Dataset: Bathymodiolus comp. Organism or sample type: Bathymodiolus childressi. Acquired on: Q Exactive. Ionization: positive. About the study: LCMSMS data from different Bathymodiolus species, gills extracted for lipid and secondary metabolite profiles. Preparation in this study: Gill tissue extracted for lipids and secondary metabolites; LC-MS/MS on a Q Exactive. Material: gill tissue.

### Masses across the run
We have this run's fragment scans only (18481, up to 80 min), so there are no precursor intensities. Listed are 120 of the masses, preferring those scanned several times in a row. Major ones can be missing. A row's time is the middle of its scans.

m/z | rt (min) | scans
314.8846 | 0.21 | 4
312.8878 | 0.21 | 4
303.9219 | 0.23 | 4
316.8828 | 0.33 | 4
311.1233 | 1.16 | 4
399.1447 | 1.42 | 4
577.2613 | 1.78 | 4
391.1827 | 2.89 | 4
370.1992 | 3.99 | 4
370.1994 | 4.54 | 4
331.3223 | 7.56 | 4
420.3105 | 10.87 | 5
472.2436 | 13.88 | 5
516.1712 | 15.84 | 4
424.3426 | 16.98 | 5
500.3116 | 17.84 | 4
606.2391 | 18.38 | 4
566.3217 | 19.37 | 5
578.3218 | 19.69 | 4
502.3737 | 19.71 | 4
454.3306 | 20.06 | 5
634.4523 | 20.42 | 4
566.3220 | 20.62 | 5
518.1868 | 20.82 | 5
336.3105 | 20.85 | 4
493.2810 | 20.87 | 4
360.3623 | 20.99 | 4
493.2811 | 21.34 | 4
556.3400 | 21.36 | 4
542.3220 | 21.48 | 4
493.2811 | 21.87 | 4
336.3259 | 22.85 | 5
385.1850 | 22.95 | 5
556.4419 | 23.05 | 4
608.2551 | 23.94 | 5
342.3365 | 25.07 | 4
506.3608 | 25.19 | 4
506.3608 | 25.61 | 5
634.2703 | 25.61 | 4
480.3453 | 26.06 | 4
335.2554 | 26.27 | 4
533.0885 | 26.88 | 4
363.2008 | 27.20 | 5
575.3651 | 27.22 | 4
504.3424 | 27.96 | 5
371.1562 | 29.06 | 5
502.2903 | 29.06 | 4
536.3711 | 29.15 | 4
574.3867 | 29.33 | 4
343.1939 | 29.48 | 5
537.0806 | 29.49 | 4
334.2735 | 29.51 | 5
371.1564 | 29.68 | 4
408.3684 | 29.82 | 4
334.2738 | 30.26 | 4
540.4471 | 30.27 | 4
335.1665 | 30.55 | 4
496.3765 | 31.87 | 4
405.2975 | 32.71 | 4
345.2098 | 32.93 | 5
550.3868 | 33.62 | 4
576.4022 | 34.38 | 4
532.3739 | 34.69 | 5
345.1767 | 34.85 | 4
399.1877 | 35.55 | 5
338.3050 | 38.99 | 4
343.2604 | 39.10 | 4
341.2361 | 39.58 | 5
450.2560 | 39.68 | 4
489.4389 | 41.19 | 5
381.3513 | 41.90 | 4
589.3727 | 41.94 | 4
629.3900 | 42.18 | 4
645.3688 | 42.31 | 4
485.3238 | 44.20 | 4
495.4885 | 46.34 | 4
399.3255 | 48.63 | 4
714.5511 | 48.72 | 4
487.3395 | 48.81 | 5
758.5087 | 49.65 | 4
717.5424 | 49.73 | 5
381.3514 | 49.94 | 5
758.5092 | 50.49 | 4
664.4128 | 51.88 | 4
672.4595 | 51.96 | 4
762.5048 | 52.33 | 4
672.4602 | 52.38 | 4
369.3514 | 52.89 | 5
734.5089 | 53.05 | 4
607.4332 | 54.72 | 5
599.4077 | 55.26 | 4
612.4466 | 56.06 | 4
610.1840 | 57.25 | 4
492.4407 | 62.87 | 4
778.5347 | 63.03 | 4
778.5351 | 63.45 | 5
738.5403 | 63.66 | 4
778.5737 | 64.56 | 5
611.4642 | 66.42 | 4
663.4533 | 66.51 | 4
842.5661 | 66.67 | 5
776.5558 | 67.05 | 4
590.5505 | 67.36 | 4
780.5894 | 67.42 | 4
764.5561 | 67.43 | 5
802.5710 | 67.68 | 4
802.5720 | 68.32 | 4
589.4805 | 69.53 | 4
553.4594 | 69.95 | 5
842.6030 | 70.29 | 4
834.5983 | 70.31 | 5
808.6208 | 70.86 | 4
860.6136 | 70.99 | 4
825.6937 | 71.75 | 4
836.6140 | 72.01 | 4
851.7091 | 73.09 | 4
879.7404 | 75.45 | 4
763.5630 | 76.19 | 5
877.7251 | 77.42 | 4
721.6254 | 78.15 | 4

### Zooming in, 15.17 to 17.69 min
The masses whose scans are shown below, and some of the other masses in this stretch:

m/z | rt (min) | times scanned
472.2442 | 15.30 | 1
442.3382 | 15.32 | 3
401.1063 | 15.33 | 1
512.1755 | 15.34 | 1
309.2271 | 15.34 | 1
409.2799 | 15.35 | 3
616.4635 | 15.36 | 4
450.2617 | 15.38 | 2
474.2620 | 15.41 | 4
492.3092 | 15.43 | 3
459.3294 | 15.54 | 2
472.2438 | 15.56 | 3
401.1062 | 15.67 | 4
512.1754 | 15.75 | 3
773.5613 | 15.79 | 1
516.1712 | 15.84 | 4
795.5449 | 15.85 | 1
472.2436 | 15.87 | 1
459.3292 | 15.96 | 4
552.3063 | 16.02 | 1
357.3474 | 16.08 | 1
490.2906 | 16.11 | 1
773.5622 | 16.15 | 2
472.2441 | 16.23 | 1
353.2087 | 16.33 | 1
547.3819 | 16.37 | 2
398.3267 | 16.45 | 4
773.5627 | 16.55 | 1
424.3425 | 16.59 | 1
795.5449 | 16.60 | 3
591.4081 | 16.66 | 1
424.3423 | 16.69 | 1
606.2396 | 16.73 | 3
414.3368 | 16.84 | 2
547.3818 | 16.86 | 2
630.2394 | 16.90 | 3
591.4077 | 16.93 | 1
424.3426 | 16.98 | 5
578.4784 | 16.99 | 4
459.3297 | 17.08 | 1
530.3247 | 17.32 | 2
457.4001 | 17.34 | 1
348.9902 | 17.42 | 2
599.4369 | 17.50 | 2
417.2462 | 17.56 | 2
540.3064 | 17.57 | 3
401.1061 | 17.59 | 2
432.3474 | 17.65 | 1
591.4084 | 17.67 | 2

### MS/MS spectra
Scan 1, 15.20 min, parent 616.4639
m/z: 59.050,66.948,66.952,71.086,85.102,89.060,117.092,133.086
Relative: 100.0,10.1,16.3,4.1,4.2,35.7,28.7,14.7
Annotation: PPG (10), CC(O)COC(C)COC(C)COC(C)COC(C)COC(C)COC(C)COC(C)COC(C)COC(C)CO or a close isomer (C30H62O11, [M+NH4]+). Likely class: Organooxygen compounds.
Candidates for C30H62O11 [M+NH4]+, with the chance of each:
  0.34 PPG (10), CC(O)COC(C)COC(C)COC(C)COC(C)COC(C)COC(C)COC(C)COC(C)COC(C)CO
  0.66 none of these
Peak formulas, by exact mass:
  59.050 C3H7O+
  71.086 C5H11+
  85.102 C6H13+
  89.060 C4H9O2+
  117.092 C6H13O2+
  133.086 C6H13O3+

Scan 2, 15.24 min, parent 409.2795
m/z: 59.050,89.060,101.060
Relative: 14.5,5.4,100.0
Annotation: Composition C20H41O8+; not identified further.
Candidates for C20H40O8 [M+H]+, with the chance of each:
  0.11 CC(=O)OCC(C)OCC(C)OCC(C)OCC(C)OCC(C)OCC(C)O (in silico)
  0.08 CC(=O)OC(C)COC(C)COC(C)COC(C)COC(C)COC(C)CO (in silico)
  0.81 none of these
Peak formulas, by exact mass:
  59.050 C3H7O+
  89.060 C4H9O2+
  101.060 C5H9O2+

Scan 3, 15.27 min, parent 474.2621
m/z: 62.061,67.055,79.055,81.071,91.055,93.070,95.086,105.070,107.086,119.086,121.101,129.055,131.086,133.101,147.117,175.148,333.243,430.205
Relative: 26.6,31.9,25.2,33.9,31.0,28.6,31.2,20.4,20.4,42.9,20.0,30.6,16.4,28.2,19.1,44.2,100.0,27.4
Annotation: Lipid: LPE 18:4 (C23H40NO7P, [M+H]+). Double-bond position and branching are not determined.
Peak formulas, by exact mass:
  62.061 C2H8NO+
  67.055 C5H7+
  79.055 C6H7+
  81.071 C6H9+
  91.055 C7H7+
  93.070 C7H9+
  95.086 C7H11+
  105.070 C8H9+
  107.086 C8H11+
  119.086 C9H11+
  121.101 C9H13+
  129.055 C6H9O3+
  131.086 C10H11+
  133.101 C10H13+
  147.117 C11H15+
  175.148 C13H19+
  333.243 C21H33O3+

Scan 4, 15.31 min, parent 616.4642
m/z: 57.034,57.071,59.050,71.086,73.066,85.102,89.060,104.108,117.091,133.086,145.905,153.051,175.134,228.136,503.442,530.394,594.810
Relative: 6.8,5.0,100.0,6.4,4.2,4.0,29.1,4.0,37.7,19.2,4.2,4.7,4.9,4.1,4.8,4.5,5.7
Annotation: PPG (10), CC(O)COC(C)COC(C)COC(C)COC(C)COC(C)COC(C)COC(C)COC(C)COC(C)CO or a close isomer (C30H62O11, [M+NH4]+).
Candidates for C30H62O11 [M+NH4]+, with the chance of each:
  0.34 PPG (10), CC(O)COC(C)COC(C)COC(C)COC(C)COC(C)COC(C)COC(C)COC(C)COC(C)CO
  0.66 none of these
Peak formulas, by exact mass:
  57.034 C3H5O+
  57.071 C4H9+
  59.050 C3H7O+
  71.086 C5H11+
  73.066 C4H9O+
  85.102 C6H13+
  89.060 C4H9O2+
  117.091 C6H13O2+
  133.086 C6H13O3+
  175.134 C9H19O3+

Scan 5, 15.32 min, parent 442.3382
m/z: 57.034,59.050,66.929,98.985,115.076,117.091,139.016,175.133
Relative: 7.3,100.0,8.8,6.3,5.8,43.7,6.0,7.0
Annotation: PPG (7), CC(O)COC(C)COC(C)COC(C)COC(C)COC(C)COC(C)CO or a close isomer (C21H44O8, [M+NH4]+). Likely class: Organooxygen compounds.
Candidates for C21H44O8 [M+NH4]+, with the chance of each:
  0.33 PPG (7), CC(O)COC(C)COC(C)COC(C)COC(C)COC(C)COC(C)CO
  0.06 CC(O)COCC(C)OCC(C)OCC(C)OCC(C)OCC(C)OCC(C)O
  0.61 none of these
Peak formulas, by exact mass:
  57.034 C3H5O+
  59.050 C3H7O+
  115.076 C6H11O2+
  117.091 C6H13O2+
  175.133 C9H19O3+

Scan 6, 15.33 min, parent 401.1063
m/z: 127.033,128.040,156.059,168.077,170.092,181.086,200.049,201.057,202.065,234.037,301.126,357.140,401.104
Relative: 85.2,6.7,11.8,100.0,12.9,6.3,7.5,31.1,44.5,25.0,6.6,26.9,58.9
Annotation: Likely formula C14H20N6O4S2 ([M+H]+, ion C14H21N6O4S2+). Likely class: Carboxylic acids and derivatives.
Candidates for C14H20N6O4S2 [M+H]+, with the chance of each:
  0.44 ovothiol A disulfide, Cn1cnc(SSc2ncn(C)c2CC(N)C(=O)O)c1CC(N)C(=O)O
  0.14 Cn1cnc(CC(N)C(=O)O)c1SSc1c(CC(N)C(=O)O)ncn1C
  0.42 none of these
Peak formulas, by exact mass:
  127.033 C5H7N2S+
  156.059 C6H10N3S+
  168.077 C7H10N3O2+
  170.092 C7H12N3O2+
  181.086 C10H13O3+
  200.049 C7H10N3O2S+
  202.065 C7H12N3O2S+
  234.037 C7H12N3O2S2+
  401.104 C14H21N6O4S2+ (precursor)

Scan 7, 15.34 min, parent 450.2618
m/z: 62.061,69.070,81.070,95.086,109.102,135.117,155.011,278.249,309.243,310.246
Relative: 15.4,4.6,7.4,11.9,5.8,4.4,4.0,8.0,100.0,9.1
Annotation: Lipid: LPE 16:2 (C21H40NO7P, [M+H]+).
Peak formulas, by exact mass:
  62.061 C2H8NO+
  69.070 C5H9+
  81.070 C6H9+
  95.086 C7H11+
  109.102 C8H13+
  135.117 C10H15+
  155.011 C3H8O5P+
  278.249 C18H32NO+
  309.243 C19H33O3+

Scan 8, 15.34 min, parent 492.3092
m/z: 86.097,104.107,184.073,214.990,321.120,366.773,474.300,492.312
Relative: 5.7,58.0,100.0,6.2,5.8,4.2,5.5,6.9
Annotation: LPC 16:2, C24H46NO7P, [M+H]+; lysophosphatidylcholine by its class-specific fragments. The chain is known only by its carbons and double bonds.
Peak formulas, by exact mass:
  86.097 C5H12N+
  104.107 C5H14NO+
  184.073 C5H15NO4P+
  474.300 C24H45NO6P+
  492.312 C24H47NO7P+ (precursor)

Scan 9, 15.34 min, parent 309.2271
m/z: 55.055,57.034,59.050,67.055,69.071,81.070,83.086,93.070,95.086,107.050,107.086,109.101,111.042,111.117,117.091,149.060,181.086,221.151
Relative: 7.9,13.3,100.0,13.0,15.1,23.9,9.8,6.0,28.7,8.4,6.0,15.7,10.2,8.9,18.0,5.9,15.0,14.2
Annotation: Likely formula C15H32O6 ([M+H]+, ion C15H33O6+). Likely class: Organooxygen compounds.
Peak formulas, by exact mass:
  55.055 C4H7+
  57.034 C3H5O+
  59.050 C3H7O+
  67.055 C5H7+
  69.071 C5H9+
  81.070 C6H9+
  83.086 C6H11+
  93.070 C7H9+
  95.086 C7H11+
  107.050 C7H7O+
  107.086 C8H11+
  109.101 C8H13+
  111.117 C8H15+
  117.091 C6H13O2+

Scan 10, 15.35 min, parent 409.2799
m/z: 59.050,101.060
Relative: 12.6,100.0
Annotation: Composition C20H41O8+; not identified further.
Candidates for C20H40O8 [M+H]+, with the chance of each:
  0.11 CC(=O)OCC(C)OCC(C)OCC(C)OCC(C)OCC(C)OCC(C)O (in silico)
  0.08 CC(=O)OC(C)COC(C)COC(C)COC(C)COC(C)COC(C)CO (in silico)
  0.81 none of these
Peak formulas, by exact mass:
  59.050 C3H7O+
  101.060 C5H9O2+

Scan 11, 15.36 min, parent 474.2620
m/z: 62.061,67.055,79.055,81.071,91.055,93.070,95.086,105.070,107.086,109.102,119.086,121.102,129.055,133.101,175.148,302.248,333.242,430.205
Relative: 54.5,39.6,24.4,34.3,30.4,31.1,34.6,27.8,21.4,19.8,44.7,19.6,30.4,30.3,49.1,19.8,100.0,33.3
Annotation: Level 3: LPE 18:4 | C23H40NO7P | [M+H]+.
Peak formulas, by exact mass:
  62.061 C2H8NO+
  67.055 C5H7+
  79.055 C6H7+
  81.071 C6H9+
  91.055 C7H7+
  93.070 C7H9+
  95.086 C7H11+
  105.070 C8H9+
  107.086 C8H11+
  109.102 C8H13+
  119.086 C9H11+
  121.102 C9H13+
  129.055 C6H9O3+
  133.101 C10H13+
  175.148 C13H19+
  302.248 C20H32NO+

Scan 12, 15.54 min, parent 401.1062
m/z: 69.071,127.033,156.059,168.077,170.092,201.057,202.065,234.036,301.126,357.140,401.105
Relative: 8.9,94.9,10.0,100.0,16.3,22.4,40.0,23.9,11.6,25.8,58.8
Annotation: Ion formula probably C14H21N6O4S2+.
Candidates for C14H20N6O4S2 [M+H]+, with the chance of each:
  0.45 ovothiol A disulfide, Cn1cnc(SSc2ncn(C)c2CC(N)C(=O)O)c1CC(N)C(=O)O
  0.55 none of these
Peak formulas, by exact mass:
  69.071 C5H9+
  127.033 C5H7N2S+
  156.059 C6H10N3S+
  168.077 C7H10N3O2+
  170.092 C7H12N3O2+
  202.065 C7H12N3O2S+
  401.105 C14H21N6O4S2+ (precursor)

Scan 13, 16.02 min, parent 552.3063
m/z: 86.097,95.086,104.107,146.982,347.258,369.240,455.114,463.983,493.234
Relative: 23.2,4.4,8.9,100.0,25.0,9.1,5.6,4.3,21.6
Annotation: Mass differences fit C3H9N to 493.234. Formula candidates: C27H48NNaO7P+, score 0.59. The first would be C27H48NO7P as [M+Na]+. Under C27H48NNaO7P+: fragments: 493.234 C24H39NaO7P+, 146.982 C2H5NaO4P+, 104.107 C5H14NO+, 95.086 C7H11+, 86.097 C5H12N+.

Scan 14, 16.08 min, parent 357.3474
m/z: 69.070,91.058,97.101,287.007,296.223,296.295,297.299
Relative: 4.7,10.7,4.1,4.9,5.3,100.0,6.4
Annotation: Ion formula probably C21H45N2O2+.

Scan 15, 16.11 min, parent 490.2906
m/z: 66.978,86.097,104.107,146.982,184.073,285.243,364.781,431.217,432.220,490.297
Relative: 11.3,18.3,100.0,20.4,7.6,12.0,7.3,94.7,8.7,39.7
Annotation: Lipid LPC 14:0 (C22H46NO7P, [M+Na]+), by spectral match. Compound class: lysophosphatidylcholine.
Peak formulas, by exact mass:
  86.097 C5H12N+
  104.107 C5H14NO+
  146.982 C2H5NaO4P+
  285.243 C17H33O3+
  490.297 C22H46NNaO7P+ (precursor)

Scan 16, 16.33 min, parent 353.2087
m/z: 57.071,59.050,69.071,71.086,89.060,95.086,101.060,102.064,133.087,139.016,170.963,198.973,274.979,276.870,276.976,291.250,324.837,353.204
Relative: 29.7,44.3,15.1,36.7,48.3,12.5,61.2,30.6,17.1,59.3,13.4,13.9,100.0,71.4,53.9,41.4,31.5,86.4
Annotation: Low-mass fragments fit 133.087 C6H13O3+, 101.060 C5H9O2+, 95.086 C7H11+, 89.060 C4H9O2+, 71.086 C5H11+.

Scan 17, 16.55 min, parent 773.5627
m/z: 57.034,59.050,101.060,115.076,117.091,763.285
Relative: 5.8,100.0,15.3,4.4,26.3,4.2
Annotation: [M+H]+ of C39H80O14, probably CC(O)COC(C)COC(C)COC(C)COC(C)COC(C)COC(C)COC(C)COC(C)COC(C)COC(C)COC(C)COC(C)CO. Likely class: Organooxygen compounds.
Candidates for C39H80O14 [M+H]+, with the chance of each:
  0.77 CC(O)COC(C)COC(C)COC(C)COC(C)COC(C)COC(C)COC(C)COC(C)COC(C)COC(C)COC(C)COC(C)CO
  0.23 none of these
Peak formulas, by exact mass:
  57.034 C3H5O+
  59.050 C3H7O+
  101.060 C5H9O2+
  115.076 C6H11O2+
  117.091 C6H13O2+

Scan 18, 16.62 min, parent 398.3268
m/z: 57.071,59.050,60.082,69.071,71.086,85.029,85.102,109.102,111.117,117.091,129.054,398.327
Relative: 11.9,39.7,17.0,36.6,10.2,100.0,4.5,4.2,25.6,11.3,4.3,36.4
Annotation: Composition C23H44NO4+; not identified further. Likely class: Fatty Acyls.
Peak formulas, by exact mass:
  57.071 C4H9+
  59.050 C3H7O+
  60.082 C3H10N+
  69.071 C5H9+
  71.086 C5H11+
  85.029 C4H5O2+
  85.102 C6H13+
  109.102 C8H13+
  111.117 C8H15+
  117.091 C6H13O2+
  129.054 C6H9O3+
  398.327 C23H44NO4+ (precursor)

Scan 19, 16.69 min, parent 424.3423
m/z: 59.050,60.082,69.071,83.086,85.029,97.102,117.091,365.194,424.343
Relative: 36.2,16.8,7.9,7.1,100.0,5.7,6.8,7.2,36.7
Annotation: Composition C25H46NO4+; not identified further. Likely class: Fatty Acyls.
Peak formulas, by exact mass:
  59.050 C3H7O+
  60.082 C3H10N+
  69.071 C5H9+
  83.086 C6H11+
  85.029 C4H5O2+
  97.102 C7H13+
  117.091 C6H13O2+
  424.343 C25H46NO4+ (precursor)

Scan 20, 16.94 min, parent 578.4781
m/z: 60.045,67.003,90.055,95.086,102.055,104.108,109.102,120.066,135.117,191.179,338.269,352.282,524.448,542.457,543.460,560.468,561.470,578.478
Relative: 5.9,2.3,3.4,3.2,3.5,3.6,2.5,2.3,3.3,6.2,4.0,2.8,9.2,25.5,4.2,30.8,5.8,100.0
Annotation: Likely formula C35H63NO5 ([M+H]+, ion C35H64NO5+).
Peak formulas, by exact mass:
  60.045 C2H6NO+
  90.055 C3H8NO2+
  95.086 C7H11+
  102.055 C4H8NO2+
  104.108 C5H14NO+
  109.102 C8H13+
  120.066 C4H10NO3+
  135.117 C10H15+
  191.179 C14H23+
  338.269 C20H36NO3+
  524.448 C35H58NO2+
  542.457 C35H60NO3+
  560.468 C35H62NO4+
  578.478 C35H64NO5+ (precursor)

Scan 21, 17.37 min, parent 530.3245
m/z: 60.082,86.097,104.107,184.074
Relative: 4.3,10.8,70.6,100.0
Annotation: lysophosphatidylcholine; LPC 19:4; C27H48NO7P; [M+H]+. Double-bond position and branching are not determined.
Peak formulas, by exact mass:
  60.082 C3H10N+
  86.097 C5H12N+
  104.107 C5H14NO+
  184.074 C5H15NO4P+

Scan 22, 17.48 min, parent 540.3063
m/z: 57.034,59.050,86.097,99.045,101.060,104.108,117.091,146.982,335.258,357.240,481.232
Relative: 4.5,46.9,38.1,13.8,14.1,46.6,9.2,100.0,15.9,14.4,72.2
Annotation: Tentatively the lipid LPC 18:3 (C26H48NO7P, [M+Na]+).
Peak formulas, by exact mass:
  57.034 C3H5O+
  59.050 C3H7O+
  86.097 C5H12N+
  99.045 C5H7O2+
  101.060 C5H9O2+
  104.108 C5H14NO+
  117.091 C6H13O2+
  146.982 C2H5NaO4P+
  335.258 C19H36NaO3+

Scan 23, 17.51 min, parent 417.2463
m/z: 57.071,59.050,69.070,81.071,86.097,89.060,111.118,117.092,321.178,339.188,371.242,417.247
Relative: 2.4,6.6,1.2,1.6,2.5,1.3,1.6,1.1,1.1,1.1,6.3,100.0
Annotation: Mass differences fit CH2O2 to 371.242. Low-mass fragments fit 117.092 C6H13O2+, 111.118 C8H15+, 89.060 C4H9O2+, 86.097 C5H12N+, 81.071 C6H9+, 69.070 C5H9+, 59.050 C3H7O+.

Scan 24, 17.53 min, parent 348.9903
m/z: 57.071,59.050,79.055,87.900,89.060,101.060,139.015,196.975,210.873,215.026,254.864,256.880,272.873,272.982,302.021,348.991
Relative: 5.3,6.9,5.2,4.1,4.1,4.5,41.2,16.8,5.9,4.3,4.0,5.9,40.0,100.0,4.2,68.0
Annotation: Composition C9H18Cl3NaO4P+; not identified further.

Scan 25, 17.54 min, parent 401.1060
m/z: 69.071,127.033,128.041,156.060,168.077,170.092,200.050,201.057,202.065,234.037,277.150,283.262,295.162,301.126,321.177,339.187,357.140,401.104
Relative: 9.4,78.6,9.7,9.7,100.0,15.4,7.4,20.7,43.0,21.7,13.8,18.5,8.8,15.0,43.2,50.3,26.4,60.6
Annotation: Likely formula C14H20N6O4S2 ([M+H]+, ion C14H21N6O4S2+).
Candidates for C14H20N6O4S2 [M+H]+, with the chance of each:
  0.26 ovothiol A disulfide, Cn1cnc(SSc2ncn(C)c2CC(N)C(=O)O)c1CC(N)C(=O)O
  0.15 Cn1cnc(CC(N)C(=O)O)c1SSc1c(CC(N)C(=O)O)ncn1C
  0.59 none of these
Peak formulas, by exact mass:
  69.071 C5H9+
  127.033 C5H7N2S+
  156.060 C6H10N3S+
  168.077 C7H10N3O2+
  170.092 C7H12N3O2+
  200.050 C7H10N3O2S+
  202.065 C7H12N3O2S+
  234.037 C7H12N3O2S2+
  401.104 C14H21N6O4S2+ (precursor)

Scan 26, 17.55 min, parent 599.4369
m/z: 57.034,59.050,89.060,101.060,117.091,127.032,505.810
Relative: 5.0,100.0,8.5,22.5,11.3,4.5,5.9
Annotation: Tentatively CC(O)COC(C)COC(C)COC(C)COC(C)COCC(C)OCC(C)OCC(C)OCC(C)OCC(C)O or a related isomer (C30H62O11, [M+H]+). Likely class: Organooxygen compounds.
Peak formulas, by exact mass:
  57.034 C3H5O+
  59.050 C3H7O+
  89.060 C4H9O2+
  101.060 C5H9O2+
  117.091 C6H13O2+

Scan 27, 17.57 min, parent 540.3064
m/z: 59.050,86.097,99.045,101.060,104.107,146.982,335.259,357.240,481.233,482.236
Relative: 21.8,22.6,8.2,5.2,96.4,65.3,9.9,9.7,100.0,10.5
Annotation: Likely formula C26H48NO7P ([M+Na]+, ion C26H48NNaO7P+). Likely class: Glycerophospholipids.
Peak formulas, by exact mass:
  59.050 C3H7O+
  86.097 C5H12N+
  99.045 C5H7O2+
  101.060 C5H9O2+
  104.107 C5H14NO+
  146.982 C2H5NaO4P+
  335.259 C21H35O3+
  481.233 C23H39NaO7P+

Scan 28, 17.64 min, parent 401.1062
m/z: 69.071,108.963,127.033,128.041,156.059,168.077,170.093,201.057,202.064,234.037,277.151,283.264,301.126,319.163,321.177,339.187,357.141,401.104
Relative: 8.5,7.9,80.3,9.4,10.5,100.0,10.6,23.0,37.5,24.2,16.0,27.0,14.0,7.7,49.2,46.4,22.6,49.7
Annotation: Likely formula C14H20N6O4S2 ([M+H]+, ion C14H21N6O4S2+).
Candidates for C14H20N6O4S2 [M+H]+, with the chance of each:
  0.26 ovothiol A disulfide, Cn1cnc(SSc2ncn(C)c2CC(N)C(=O)O)c1CC(N)C(=O)O
  0.15 Cn1cnc(CC(N)C(=O)O)c1SSc1c(CC(N)C(=O)O)ncn1C
  0.59 none of these
Peak formulas, by exact mass:
  69.071 C5H9+
  127.033 C5H7N2S+
  156.059 C6H10N3S+
  168.077 C7H10N3O2+
  170.093 C7H12N3O2+
  201.057 C7H11N3O2S+•
  202.064 C7H12N3O2S+
  234.037 C7H12N3O2S2+
  401.104 C14H21N6O4S2+ (precursor)

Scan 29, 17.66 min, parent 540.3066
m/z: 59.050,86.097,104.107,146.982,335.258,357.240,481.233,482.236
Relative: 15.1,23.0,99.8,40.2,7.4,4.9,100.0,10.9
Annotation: Likely formula C26H48NO7P ([M+Na]+, ion C26H48NNaO7P+). Likely class: Glycerophospholipids.
Peak formulas, by exact mass:
  59.050 C3H7O+
  86.097 C5H12N+
  104.107 C5H14NO+
  146.982 C2H5NaO4P+
  335.258 C21H35O3+
  481.233 C23H39NaO7P+

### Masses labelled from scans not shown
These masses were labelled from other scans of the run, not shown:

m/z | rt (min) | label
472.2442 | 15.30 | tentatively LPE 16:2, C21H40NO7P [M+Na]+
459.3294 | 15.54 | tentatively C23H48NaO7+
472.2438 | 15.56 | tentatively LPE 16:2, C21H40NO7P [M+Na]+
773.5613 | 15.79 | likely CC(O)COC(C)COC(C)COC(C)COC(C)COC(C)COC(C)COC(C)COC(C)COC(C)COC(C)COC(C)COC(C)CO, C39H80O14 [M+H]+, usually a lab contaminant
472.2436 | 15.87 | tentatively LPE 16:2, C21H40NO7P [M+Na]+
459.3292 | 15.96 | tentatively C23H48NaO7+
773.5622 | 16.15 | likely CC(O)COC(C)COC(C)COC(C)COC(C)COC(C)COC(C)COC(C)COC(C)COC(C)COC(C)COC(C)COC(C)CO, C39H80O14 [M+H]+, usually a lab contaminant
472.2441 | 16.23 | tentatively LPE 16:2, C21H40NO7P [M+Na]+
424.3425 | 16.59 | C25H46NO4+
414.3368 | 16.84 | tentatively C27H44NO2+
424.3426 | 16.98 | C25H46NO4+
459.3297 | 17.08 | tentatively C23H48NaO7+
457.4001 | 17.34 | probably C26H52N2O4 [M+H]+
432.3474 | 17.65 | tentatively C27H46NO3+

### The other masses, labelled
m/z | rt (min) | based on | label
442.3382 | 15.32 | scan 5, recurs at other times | PPG (7) or an isomer, C21H44O8 [M+NH4]+, usually a lab contaminant (perhaps background, or a peak's tail)
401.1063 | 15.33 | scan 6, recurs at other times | probably C14H20N6O4S2 [M+H]+ (perhaps background, or a peak's tail)
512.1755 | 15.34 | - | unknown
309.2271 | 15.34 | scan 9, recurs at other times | probably C15H32O6 [M+H]+ (perhaps background, or a peak's tail)
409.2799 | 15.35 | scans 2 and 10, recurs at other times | C20H41O8+ (perhaps background, or a peak's tail)
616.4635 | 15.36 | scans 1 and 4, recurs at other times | PPG (10) or an isomer, C30H62O11 [M+NH4]+, usually a lab contaminant (perhaps background, or a peak's tail)
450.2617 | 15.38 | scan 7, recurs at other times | LPE 16:2, C21H40NO7P [M+H]+ (perhaps background, or a peak's tail)
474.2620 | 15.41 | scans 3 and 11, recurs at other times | LPE 18:4, C23H40NO7P [M+H]+ (perhaps background, or a peak's tail)
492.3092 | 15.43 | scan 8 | LPC 16:2, C24H46NO7P [M+H]+
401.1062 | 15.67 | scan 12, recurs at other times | tentatively C14H21N6O4S2+ (perhaps background, or a peak's tail)
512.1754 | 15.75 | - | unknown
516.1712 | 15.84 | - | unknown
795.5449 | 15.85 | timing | probably [M+Na]+ of the molecule that gives 773.5613 (C39H80O14), usually a lab contaminant
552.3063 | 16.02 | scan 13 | unknown
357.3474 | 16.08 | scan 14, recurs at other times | tentatively C21H45N2O2+ (perhaps background, or a peak's tail)
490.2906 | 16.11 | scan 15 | putatively LPC 14:0, C22H46NO7P [M+Na]+
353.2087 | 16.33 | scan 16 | unknown
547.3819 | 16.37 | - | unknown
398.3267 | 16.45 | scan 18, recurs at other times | C23H44NO4+ (perhaps background, or a peak's tail)
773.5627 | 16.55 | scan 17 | likely CC(O)COC(C)COC(C)COC(C)COC(C)COC(C)COC(C)COC(C)COC(C)COC(C)COC(C)COC(C)COC(C)CO, C39H80O14 [M+H]+, usually a lab contaminant
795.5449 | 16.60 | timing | probably [M+Na]+ of the molecule that gives 773.5627 (C39H80O14), usually a lab contaminant
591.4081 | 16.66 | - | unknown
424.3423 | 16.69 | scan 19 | C25H46NO4+
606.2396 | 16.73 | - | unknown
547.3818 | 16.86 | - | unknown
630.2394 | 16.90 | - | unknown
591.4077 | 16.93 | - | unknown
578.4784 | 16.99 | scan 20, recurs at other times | probably C35H63NO5 [M+H]+ (perhaps background, or a peak's tail)
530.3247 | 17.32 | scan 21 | LPC 19:4, C27H48NO7P [M+H]+
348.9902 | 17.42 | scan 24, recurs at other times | probably C9H18Cl3NaO4P+ (perhaps background, or a peak's tail)
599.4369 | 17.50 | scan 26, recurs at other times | tentatively CC(O)COC(C)COC(C)COC(C)COC(C)COCC(C)OCC(C)OCC(C)OCC(C)OCC(C)O or an isomer, C30H62O11 [M+H]+, usually a lab contaminant (perhaps background, or a peak's tail)
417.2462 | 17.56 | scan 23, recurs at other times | unknown (perhaps background, or a peak's tail)
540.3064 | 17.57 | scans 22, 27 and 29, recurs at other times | tentatively LPC 18:3, C26H48NO7P [M+Na]+ (perhaps background, or a peak's tail)
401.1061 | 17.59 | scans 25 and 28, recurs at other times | probably C14H20N6O4S2 [M+H]+ (perhaps background, or a peak's tail)
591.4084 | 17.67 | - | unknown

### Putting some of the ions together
- At 15.79 min, 2 masses probably come from one molecule, likely CC(O)COC(C)COC(C)COC(C)COC(C)COC(C)COC(C)COC(C)COC(C)COC(C)COC(C)COC(C)COC(C)CO (C39H80O14), usually a lab contaminant: 773.5613 [M+H]+ and 795.5449 [M+Na]+.
- At 16.55 min, 2 masses probably come from one molecule, likely CC(O)COC(C)COC(C)COC(C)COC(C)COC(C)COC(C)COC(C)COC(C)COC(C)COC(C)COC(C)COC(C)CO (C39H80O14), usually a lab contaminant: 773.5627 [M+H]+ and 795.5449 [M+Na]+.